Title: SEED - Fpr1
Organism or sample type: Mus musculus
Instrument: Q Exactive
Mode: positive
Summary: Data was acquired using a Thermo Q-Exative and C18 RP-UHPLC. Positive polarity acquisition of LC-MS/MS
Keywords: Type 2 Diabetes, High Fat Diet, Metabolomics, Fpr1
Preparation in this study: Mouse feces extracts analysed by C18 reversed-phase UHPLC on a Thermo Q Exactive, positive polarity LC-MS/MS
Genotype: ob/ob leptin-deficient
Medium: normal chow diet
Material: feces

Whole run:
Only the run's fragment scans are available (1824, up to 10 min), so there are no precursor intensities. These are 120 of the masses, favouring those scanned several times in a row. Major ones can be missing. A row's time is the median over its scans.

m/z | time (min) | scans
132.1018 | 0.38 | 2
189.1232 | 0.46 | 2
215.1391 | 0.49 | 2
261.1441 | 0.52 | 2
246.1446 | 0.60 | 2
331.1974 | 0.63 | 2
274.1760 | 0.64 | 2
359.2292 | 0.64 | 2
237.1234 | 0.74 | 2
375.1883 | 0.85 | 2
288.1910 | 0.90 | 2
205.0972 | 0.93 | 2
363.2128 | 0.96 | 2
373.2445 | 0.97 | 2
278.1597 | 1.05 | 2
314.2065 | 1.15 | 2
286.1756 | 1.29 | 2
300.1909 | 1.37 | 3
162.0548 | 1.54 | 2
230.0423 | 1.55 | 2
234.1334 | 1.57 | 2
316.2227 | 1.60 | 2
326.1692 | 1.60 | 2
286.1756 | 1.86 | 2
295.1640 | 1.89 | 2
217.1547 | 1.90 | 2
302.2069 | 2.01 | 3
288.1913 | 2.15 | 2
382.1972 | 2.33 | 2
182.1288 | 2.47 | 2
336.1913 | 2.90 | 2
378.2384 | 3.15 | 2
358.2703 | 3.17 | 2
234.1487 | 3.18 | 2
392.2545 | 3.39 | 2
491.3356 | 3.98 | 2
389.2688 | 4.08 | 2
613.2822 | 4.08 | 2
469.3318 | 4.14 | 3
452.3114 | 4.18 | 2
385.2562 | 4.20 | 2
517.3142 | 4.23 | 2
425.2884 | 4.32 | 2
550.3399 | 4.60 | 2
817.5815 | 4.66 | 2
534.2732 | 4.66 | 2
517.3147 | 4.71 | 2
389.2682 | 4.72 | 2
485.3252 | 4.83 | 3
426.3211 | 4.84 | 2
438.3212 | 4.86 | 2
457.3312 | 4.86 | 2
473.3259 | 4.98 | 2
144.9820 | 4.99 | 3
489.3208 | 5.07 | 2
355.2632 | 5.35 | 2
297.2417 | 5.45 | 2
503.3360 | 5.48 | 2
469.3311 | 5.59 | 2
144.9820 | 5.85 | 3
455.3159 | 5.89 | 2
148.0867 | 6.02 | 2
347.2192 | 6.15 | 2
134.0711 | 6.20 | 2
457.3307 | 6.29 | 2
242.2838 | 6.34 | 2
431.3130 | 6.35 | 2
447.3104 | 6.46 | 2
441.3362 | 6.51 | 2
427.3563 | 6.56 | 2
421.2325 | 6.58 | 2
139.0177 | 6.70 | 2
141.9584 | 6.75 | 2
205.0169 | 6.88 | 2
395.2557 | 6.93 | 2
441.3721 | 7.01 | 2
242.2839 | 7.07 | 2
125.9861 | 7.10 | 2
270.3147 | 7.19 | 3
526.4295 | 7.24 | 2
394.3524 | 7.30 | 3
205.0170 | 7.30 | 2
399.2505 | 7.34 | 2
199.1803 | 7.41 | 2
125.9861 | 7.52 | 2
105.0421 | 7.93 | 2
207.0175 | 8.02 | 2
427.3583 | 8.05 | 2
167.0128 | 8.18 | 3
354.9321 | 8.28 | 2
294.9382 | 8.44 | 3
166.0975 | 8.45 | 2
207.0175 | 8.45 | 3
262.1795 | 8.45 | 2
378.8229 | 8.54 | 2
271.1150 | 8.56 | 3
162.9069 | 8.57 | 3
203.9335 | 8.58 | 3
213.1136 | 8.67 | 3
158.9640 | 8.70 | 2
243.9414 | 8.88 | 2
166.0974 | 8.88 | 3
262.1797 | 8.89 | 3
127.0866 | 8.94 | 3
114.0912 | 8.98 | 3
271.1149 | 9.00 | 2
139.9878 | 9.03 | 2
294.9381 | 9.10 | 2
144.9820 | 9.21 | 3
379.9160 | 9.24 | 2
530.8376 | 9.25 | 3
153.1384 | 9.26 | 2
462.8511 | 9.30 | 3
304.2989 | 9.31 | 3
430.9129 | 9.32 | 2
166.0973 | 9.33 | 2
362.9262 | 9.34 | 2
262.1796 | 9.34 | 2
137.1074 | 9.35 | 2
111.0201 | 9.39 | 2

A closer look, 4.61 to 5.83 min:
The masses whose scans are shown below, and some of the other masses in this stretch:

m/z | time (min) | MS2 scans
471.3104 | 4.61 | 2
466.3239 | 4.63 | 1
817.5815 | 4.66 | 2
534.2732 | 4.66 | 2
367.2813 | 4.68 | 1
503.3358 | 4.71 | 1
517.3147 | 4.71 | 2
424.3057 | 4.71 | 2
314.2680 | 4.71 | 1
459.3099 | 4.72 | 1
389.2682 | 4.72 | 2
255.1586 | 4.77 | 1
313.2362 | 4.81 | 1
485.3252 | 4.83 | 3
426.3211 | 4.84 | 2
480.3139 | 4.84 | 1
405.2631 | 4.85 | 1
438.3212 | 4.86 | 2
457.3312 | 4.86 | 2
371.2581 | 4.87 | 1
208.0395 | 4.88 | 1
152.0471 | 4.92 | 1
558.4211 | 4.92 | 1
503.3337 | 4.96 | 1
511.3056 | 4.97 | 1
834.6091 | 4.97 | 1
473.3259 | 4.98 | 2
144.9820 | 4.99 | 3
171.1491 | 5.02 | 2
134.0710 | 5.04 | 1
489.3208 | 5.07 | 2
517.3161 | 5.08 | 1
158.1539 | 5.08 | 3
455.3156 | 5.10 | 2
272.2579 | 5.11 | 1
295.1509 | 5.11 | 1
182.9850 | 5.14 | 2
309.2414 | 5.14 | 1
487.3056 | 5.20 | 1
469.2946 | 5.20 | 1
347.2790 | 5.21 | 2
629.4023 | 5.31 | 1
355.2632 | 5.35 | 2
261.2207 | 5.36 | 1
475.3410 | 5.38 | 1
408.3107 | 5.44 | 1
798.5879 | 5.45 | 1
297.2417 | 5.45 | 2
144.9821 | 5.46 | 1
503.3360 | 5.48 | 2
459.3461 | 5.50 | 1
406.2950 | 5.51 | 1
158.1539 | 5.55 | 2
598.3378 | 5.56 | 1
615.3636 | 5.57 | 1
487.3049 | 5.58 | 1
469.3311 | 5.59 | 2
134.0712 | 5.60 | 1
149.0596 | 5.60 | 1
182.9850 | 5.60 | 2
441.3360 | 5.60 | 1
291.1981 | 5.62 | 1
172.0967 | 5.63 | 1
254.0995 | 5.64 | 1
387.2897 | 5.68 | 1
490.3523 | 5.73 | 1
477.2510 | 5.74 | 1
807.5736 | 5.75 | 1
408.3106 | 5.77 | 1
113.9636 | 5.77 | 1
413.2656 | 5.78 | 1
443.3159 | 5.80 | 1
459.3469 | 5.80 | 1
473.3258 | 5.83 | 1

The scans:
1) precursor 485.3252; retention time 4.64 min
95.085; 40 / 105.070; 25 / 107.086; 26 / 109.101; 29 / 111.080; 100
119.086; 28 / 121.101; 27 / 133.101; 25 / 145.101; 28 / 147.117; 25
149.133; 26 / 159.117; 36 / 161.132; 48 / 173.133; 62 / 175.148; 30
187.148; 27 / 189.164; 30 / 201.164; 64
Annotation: C30H45O5+; most likely C30H44O5 as [M+H]+. No structure assigned.

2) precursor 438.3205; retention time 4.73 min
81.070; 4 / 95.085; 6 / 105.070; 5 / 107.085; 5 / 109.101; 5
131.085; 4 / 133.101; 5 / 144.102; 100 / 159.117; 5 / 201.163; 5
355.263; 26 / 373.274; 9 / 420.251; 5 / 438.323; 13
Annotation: Tentative composition C25H44NO5+.

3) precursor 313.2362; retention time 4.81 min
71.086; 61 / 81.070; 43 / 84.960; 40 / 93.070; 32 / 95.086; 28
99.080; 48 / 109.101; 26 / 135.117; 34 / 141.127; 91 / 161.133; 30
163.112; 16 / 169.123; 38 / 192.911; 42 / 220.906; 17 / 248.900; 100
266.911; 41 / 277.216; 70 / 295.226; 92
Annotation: Losses from the precursor: H2O to 295.226, 2 H2O to 277.216. Tentative composition C18H33O4+.
Ranked candidates for C18H32O4 [M+H]+: CCCCCC(=O)CCCC(=O)CCCCCCCC(=O)O (in silico), p=9%; something else, p=91%

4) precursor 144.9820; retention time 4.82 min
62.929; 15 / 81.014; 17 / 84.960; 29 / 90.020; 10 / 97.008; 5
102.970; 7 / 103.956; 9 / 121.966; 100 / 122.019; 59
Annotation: Likely inorganic or metal-containing ion.

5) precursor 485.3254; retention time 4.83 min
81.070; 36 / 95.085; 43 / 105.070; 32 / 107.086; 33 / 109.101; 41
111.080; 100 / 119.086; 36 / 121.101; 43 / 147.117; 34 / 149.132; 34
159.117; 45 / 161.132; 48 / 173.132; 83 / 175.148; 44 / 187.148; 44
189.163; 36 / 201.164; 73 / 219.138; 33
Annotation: Low-mass fragments fit 173.132 C13H17+, 161.132 C12H17+, 159.117 C12H15+, 121.101 C9H13+, 111.080 C7H11O+.

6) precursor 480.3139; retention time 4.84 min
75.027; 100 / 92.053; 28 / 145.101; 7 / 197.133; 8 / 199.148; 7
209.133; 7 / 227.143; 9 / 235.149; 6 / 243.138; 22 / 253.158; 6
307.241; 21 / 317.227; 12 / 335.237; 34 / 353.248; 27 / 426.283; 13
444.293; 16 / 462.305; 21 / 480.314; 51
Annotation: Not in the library, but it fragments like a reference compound (CSCCNC1CCC2(C)C(C1)CC(O)C1C2CC(O)C2(C)C(C(C)CCC(=O)O)CCC12) offset by -2.0157 = -H2. Formula C27H45NO4S, [M+H]+. The link is tentative.

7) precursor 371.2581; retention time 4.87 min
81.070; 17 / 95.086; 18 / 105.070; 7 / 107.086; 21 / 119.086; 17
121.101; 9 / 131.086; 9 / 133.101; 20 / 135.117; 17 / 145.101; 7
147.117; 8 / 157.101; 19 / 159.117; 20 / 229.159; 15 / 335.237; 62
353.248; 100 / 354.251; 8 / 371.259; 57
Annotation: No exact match. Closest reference: Hyodeoxycholic acid, CC(CCC(=O)O)C1CCC2C3CC(O)C4CC(O)CCC4(C)C3CCC12C ([M+H-H2O]+ 375.2894), shifted by -4.0313 (-H4). Ion formula C24H35O3+. The formula is firmer than the structure.

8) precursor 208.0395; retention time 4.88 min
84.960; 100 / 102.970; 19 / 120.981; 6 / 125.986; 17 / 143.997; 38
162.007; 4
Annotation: Probably not a sample metabolite as such: calcium adduct ion, CaC7H10N3O2+.

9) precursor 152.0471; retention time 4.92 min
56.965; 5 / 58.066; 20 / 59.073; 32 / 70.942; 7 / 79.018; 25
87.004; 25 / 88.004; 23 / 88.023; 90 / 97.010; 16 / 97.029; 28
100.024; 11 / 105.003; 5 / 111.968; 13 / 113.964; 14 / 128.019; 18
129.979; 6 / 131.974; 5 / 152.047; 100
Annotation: Ion formula C6H11KNO+; adduct and structure open. This ion alone may not settle the call. Some main peaks are unassigned, so the spectrum may be mixed.

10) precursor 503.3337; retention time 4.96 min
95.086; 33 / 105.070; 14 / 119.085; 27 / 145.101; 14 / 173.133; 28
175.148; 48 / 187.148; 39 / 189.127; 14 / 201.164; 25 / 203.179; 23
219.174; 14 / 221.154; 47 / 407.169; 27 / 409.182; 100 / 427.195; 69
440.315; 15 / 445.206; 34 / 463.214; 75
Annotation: Ion formula C30H47O6+; adduct and structure open.

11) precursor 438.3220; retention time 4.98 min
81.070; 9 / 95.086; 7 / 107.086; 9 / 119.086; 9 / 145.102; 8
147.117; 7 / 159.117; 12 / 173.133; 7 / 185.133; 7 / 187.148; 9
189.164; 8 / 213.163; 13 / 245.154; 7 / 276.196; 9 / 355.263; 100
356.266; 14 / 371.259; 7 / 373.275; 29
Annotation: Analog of Muricholic acid (CC(CCC(=O)O)C1CCC2C3C(O)C(O)C4CC(O)CCC4(C)C3CCC12C); mass difference +29.0265, +CH3N. Ion C25H44NO5+, neutral C25H43NO5. The link is tentative.

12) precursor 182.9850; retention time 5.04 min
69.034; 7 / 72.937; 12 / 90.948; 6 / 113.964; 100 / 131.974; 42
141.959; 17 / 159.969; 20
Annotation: Likely inorganic or metal-containing ion.

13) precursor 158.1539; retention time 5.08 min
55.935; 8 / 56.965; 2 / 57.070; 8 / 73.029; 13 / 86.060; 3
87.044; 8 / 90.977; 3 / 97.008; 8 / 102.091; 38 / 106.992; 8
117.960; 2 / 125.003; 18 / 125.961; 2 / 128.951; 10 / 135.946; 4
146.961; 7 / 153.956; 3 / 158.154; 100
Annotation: Losses from the precursor: C4H8 to 102.091. C9H20NO+; most likely C9H19NO as [M+H]+. No structure assigned.

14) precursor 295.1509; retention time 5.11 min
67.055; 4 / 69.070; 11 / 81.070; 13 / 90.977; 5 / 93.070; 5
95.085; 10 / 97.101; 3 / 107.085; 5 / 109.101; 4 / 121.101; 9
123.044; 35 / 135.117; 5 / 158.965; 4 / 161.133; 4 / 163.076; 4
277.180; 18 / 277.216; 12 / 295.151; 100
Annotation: Ion formula C14H24NaO5+; adduct and structure open. This ion alone may not settle the call.

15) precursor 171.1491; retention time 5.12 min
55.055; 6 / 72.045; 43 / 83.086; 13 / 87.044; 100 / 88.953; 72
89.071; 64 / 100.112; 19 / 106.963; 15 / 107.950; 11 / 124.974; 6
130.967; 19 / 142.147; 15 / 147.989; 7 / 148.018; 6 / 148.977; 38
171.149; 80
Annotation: C9H19N2O+; most likely C9H18N2O as [M+H]+. No structure assigned. Some main peaks are unassigned, so the spectrum may be mixed.

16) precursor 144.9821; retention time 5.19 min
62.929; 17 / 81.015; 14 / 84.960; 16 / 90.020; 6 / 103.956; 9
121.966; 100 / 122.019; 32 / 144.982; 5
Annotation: Likely inorganic or metal-containing ion.

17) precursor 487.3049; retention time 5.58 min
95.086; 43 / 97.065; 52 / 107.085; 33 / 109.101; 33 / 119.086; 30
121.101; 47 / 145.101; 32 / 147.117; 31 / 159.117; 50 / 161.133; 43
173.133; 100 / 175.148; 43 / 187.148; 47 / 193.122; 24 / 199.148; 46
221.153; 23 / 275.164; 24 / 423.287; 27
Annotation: Ion formula C29H43O6+; adduct and structure open. A better scan would help confirm this.

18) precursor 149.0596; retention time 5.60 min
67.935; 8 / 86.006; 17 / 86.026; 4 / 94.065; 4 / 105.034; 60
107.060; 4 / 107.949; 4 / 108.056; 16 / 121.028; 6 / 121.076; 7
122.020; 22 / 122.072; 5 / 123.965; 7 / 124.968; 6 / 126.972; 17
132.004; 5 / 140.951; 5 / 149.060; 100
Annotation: Losses from the precursor: C2H4 to 121.028. C9H9O2+; most likely C9H8O2 as [M+H]+. No structure assigned.

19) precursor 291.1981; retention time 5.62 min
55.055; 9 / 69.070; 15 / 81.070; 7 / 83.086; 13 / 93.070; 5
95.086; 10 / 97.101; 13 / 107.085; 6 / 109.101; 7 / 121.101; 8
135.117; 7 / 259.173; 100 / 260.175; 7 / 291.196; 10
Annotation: Losses from the precursor: CH4O to 259.173. Low-mass fragments fit 97.101 C7H13+, 83.086 C6H11+, 81.070 C6H9+, 69.070 C5H9+, 55.055 C4H7+. Formula candidates: C15H31O3S+, score 0.50.

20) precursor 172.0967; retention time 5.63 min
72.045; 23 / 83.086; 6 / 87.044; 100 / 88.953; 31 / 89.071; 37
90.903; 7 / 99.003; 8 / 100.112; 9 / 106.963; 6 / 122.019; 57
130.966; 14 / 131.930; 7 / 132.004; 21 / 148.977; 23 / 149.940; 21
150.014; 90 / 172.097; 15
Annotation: Tentative composition C8H14NO3+. Some main peaks are unassigned, so the spectrum may be mixed.

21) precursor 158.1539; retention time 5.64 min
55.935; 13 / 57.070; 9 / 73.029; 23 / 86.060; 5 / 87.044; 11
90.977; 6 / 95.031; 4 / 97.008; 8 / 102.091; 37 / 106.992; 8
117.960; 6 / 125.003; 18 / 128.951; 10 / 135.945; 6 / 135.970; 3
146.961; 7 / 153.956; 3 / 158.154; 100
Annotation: Losses from the precursor: C4H8 to 102.091. C9H20NO+; most likely C9H19NO as [M+H]+. No structure assigned.

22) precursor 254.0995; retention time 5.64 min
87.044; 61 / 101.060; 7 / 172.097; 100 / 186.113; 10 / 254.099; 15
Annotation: Tentatively 2-[acetyl(2-acetyloxyethyl)amino]ethyl acetate, CC(=O)OCCN(CCOC(C)=O)C(C)=O (C10H17NO5, [M+Na]+). Likely class: Carboxylic acids and derivatives.
Ranked candidates for C10H17NO5 [M+Na]+: 2-[acetyl(2-acetyloxyethyl)amino]ethyl acetate, CC(=O)OCCN(CCOC(C)=O)C(C)=O, p=65%; something else, p=35%

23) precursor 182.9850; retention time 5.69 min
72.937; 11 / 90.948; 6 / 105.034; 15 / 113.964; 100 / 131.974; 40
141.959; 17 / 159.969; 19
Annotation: Likely inorganic or metal-containing ion.

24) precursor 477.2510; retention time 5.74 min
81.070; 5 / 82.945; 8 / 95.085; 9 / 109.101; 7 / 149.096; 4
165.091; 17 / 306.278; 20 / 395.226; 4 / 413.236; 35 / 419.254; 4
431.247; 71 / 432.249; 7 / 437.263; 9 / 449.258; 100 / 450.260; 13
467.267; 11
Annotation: Losses from the precursor: CO to 449.258, CH2O2 to 431.247, CH2O2 + H2O to 413.236. Low-mass fragments fit 109.101 C8H13+, 95.085 C7H11+. Formula candidates: C25H38N2O5P+, score 0.51. Top candidate: [M+H]+ of C25H37N2O5P.

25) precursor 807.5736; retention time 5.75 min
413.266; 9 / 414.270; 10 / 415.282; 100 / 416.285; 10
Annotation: Ion formula C48H80NaO8+; adduct and structure open. Likely class: Steroids and steroid derivatives.

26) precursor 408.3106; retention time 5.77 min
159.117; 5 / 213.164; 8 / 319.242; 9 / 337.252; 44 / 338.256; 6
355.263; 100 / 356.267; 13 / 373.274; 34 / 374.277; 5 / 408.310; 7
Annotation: Losses from the precursor: H2O + NH3 to 373.274. Tentatively 7alpha-hydroxy-3-oxo-5beta-cholan-24-oate, CC(CCC(=O)O)C1CCC2C3C(O)CC4CC(=O)CCC4(C)C3CCC12C or a related isomer (C24H38O4, [M+NH4]+). Likely class: Steroids and steroid derivatives.

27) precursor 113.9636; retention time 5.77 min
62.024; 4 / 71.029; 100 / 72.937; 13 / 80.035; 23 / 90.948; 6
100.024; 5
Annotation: Probably not a sample metabolite as such: iron adduct ion, FeC2H4NO+. A better scan would help confirm this.

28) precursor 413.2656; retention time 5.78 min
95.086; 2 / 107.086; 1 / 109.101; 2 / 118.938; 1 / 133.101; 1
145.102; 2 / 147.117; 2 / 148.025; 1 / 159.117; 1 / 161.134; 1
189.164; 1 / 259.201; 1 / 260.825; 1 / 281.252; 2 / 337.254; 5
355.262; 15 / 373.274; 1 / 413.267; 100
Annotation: Comes out with scan 26, and the two masses fit one molecule, C24H38O4, as [M+NH4]+ there and [M+Na]+ here. Going by this scan only: Tentatively 12-Ketolithocholic acid, CC(CCC(=O)O)C1CCC2C3CCC4CC(O)CCC4(C)C3CC(=O)C12C or a related isomer (C24H38O4, [M+Na]+).
Ranked candidates for C24H38O4 [M+Na]+: 12-Ketolithocholic acid, CC(CCC(=O)O)C1CCC2C3CCC4CC(O)CCC4(C)C3CC(=O)C12C, p=33%; 3a,7k-chenodeoxy-cholic-acid, CC(CCC(=O)O)C1CCC2C3C(=O)CC4CC(O)CCC4(C)C3CCC12C, p=26%; 12alpha-hydroxy-3-oxo-5beta-cholan-24-oate, CC(CCC(=O)O)C1CCC2C3CCC4CC(=O)CCC4(C)C3CC(O)C12C, p=4%; 7beta-Hydroxy-12-oxo-5beta-cholan-24-oic Acid, CC(CCC(=O)O)C1CCC2C3C(O)CC4CCCCC4(C)C3CC(=O)C12C, p=4%; something else, p=33%

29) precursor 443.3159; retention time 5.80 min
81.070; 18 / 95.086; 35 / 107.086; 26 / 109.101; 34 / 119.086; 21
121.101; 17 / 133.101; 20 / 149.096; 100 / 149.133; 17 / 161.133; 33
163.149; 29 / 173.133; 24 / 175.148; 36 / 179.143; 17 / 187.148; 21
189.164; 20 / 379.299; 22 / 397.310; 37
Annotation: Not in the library, but it fragments like Platanic acid (CC(=O)C1CCC2(C(=O)O)CCC3(C)C(CCC4C5(C)CCC(O)C(C)(C)C5CCC43C)C12) offset by -16.0313 = -CH4. That gives C28H42O4 ([M+H]+). Treat the relationship as a lead only.

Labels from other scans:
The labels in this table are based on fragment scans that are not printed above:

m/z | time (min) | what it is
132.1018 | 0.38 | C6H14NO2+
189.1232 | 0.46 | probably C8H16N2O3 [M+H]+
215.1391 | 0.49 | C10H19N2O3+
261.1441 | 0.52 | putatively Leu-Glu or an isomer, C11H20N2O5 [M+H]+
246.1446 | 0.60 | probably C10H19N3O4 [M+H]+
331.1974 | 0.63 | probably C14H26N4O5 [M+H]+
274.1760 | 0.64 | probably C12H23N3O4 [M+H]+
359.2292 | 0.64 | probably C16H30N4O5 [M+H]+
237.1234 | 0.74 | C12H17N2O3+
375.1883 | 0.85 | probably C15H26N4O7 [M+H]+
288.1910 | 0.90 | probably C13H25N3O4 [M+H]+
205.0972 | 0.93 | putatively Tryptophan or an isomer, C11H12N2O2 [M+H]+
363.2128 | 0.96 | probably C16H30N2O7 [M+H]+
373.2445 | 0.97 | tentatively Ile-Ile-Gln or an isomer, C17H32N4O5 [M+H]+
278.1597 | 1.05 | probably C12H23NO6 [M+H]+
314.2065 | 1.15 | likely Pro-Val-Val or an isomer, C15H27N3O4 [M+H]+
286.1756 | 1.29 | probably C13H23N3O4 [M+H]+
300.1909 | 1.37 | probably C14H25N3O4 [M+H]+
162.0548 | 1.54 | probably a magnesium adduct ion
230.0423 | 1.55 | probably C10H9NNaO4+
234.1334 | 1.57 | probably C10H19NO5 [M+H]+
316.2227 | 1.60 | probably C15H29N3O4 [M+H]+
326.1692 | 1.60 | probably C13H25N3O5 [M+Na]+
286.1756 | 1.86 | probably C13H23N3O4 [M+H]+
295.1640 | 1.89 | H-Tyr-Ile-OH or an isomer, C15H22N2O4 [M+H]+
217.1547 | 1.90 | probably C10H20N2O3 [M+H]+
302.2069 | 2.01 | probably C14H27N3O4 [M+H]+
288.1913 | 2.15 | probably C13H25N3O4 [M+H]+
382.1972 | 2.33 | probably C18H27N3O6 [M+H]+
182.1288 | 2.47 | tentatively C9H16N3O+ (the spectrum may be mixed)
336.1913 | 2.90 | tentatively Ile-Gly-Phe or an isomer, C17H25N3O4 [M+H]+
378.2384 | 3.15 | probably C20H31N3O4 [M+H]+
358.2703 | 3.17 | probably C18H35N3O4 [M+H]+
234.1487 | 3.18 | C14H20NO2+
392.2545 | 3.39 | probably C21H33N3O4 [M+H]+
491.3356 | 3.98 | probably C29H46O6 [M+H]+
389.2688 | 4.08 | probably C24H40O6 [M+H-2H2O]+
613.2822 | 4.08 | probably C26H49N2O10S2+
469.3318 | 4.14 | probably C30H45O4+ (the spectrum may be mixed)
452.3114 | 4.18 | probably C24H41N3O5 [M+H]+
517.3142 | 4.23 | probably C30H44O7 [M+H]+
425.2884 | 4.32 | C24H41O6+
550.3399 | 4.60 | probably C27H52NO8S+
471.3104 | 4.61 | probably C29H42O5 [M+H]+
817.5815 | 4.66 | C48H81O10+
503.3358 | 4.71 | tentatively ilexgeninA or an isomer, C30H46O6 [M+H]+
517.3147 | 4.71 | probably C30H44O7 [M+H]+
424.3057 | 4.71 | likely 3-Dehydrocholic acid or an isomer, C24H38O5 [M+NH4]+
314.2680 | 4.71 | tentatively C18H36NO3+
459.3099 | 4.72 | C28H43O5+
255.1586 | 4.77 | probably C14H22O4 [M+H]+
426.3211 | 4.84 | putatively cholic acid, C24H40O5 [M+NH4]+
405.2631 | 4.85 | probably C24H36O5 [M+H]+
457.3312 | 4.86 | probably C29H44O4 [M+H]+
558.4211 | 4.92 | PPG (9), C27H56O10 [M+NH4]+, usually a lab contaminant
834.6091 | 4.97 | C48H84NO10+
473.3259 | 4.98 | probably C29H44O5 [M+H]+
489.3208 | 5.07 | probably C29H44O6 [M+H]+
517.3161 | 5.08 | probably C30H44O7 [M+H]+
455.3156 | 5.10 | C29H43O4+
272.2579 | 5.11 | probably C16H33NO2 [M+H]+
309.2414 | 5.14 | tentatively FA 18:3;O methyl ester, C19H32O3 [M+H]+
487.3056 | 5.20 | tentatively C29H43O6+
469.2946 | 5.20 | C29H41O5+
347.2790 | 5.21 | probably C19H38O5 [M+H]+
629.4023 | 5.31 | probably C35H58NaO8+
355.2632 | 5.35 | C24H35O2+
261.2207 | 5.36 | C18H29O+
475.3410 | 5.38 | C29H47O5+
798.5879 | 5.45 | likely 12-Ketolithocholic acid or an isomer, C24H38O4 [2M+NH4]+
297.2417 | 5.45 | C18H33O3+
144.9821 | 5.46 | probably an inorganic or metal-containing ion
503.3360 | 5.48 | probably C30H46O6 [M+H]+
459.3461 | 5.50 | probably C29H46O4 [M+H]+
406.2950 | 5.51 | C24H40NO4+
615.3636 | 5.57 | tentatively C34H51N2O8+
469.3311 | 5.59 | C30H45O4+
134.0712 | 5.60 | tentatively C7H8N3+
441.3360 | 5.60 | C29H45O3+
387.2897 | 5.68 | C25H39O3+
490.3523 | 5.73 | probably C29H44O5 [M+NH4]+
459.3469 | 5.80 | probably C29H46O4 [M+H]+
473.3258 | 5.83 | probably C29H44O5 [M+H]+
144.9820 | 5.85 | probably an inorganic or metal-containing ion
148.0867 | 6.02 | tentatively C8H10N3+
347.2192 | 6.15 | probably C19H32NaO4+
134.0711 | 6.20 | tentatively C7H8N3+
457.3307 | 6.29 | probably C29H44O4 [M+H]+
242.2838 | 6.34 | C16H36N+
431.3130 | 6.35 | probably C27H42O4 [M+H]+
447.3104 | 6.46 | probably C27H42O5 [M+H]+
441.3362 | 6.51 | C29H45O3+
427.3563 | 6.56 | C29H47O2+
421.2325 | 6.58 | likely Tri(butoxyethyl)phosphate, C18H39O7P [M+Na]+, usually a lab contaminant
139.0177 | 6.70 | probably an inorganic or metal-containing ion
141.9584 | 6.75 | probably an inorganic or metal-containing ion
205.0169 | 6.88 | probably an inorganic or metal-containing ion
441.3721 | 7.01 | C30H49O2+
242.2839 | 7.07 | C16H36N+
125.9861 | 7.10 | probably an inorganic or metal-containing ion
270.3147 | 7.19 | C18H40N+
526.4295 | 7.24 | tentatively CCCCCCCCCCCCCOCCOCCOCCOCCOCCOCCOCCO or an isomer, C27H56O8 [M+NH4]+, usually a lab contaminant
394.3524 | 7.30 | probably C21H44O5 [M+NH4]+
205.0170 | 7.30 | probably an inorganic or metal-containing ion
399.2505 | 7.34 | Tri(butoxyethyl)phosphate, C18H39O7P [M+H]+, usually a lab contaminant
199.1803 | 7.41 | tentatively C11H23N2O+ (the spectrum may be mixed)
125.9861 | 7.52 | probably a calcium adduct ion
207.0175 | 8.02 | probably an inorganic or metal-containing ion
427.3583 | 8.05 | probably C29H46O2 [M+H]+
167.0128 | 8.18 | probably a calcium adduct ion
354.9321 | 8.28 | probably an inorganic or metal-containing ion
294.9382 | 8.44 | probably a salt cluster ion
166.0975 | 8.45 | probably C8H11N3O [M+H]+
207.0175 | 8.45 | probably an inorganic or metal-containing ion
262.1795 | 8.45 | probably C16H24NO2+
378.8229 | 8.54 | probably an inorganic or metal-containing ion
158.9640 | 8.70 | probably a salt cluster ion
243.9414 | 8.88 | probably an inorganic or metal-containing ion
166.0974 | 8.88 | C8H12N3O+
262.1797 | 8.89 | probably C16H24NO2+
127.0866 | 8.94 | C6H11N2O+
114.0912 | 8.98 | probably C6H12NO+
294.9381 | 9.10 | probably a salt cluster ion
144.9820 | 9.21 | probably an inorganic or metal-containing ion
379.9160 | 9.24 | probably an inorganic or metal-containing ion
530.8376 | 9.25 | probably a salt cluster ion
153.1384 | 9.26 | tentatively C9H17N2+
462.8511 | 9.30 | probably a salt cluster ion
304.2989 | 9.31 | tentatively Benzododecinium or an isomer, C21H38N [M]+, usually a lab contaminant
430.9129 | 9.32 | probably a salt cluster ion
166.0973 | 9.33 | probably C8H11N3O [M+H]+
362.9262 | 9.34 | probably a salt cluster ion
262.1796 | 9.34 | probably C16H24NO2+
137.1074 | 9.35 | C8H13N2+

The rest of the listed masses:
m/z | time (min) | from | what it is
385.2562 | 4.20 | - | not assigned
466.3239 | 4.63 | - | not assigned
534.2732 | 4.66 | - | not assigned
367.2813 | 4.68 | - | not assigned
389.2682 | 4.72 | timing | probably [M+H-H2O]+ of the molecule that gives 424.3057 (likely 3-Dehydrocholic acid or an isomer)
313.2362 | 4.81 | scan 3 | tentatively C18H33O4+
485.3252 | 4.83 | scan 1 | probably C30H44O5 [M+H]+
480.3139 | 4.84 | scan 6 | probably C27H45NO4S [M+H]+
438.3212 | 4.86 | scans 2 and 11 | tentatively C25H44NO5+
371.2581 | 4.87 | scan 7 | C24H35O3+
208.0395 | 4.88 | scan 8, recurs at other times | probably a calcium adduct ion (perhaps background, or a peak's tail)
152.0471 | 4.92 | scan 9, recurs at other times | probably C6H11KNO+ (the spectrum may be mixed) (perhaps background, or a peak's tail)
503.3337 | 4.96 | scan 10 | C30H47O6+
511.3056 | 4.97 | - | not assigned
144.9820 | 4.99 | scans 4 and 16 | probably an inorganic or metal-containing ion
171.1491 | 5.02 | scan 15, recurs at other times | probably C9H18N2O [M+H]+ (the spectrum may be mixed) (perhaps background, or a peak's tail)
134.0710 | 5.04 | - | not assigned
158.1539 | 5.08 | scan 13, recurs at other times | probably C9H19NO [M+H]+ (perhaps background, or a peak's tail)
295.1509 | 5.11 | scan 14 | probably C14H24NaO5+
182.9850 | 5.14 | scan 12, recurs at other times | probably an inorganic or metal-containing ion (perhaps background, or a peak's tail)
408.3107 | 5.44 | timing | probably [M+NH4]+ of the molecule that gives 798.5879 (likely 12-Ketolithocholic acid or an isomer)
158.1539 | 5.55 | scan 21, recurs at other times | probably C9H19NO [M+H]+ (perhaps background, or a peak's tail)
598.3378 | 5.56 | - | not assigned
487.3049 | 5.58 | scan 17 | probably C29H43O6+
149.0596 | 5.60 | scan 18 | probably C9H8O2 [M+H]+
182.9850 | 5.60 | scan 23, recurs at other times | probably an inorganic or metal-containing ion (perhaps background, or a peak's tail)
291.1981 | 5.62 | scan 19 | not assigned
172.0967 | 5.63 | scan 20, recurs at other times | tentatively C8H14NO3+ (the spectrum may be mixed) (perhaps background, or a peak's tail)
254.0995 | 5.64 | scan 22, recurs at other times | tentatively 2-[acetyl(2-acetyloxyethyl)amino]ethyl acetate, C10H17NO5 [M+Na]+, usually a lab contaminant (perhaps background, or a peak's tail)
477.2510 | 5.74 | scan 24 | not assigned
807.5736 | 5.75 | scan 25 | C48H80NaO8+
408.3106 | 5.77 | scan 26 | tentatively 7alpha-hydroxy-3-oxo-5beta-cholan-24-oate or an isomer, C24H38O4 [M+NH4]+
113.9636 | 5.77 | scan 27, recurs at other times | probably an iron adduct ion (perhaps background, or a peak's tail)
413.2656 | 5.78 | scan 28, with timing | tentatively 12-Ketolithocholic acid or an isomer, C24H38O4 [M+Na]+, though it may just be [M+Na]+ of the molecule that gives 408.3106 (tentatively 7alpha-hydroxy-3-oxo-5beta-cholan-24-oate or an isomer)
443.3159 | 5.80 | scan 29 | probably C28H42O4 [M+H]+
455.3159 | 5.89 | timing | probably [M+H-H2O]+ of the molecule that gives 473.3258 (C29H44O5)
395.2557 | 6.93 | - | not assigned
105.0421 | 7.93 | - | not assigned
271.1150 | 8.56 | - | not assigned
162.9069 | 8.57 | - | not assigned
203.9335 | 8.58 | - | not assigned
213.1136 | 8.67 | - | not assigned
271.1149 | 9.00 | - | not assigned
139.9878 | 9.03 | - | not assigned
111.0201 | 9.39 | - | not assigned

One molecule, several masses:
- At 4.71 min, 2 masses probably come from one molecule, likely 3-Dehydrocholic acid or an isomer (C24H38O5): 424.3057 [M+NH4]+ and 389.2682 [M+H-H2O]+.
- At 5.45 min, 2 masses probably come from one molecule, likely 12-Ketolithocholic acid or an isomer (C24H38O4): 798.5879 [2M+NH4]+ and 408.3107 [M+NH4]+.
- At 5.83 min, 2 masses probably come from one molecule, C29H44O5: 473.3258 [M+H]+ and 455.3159 [M+H-H2O]+.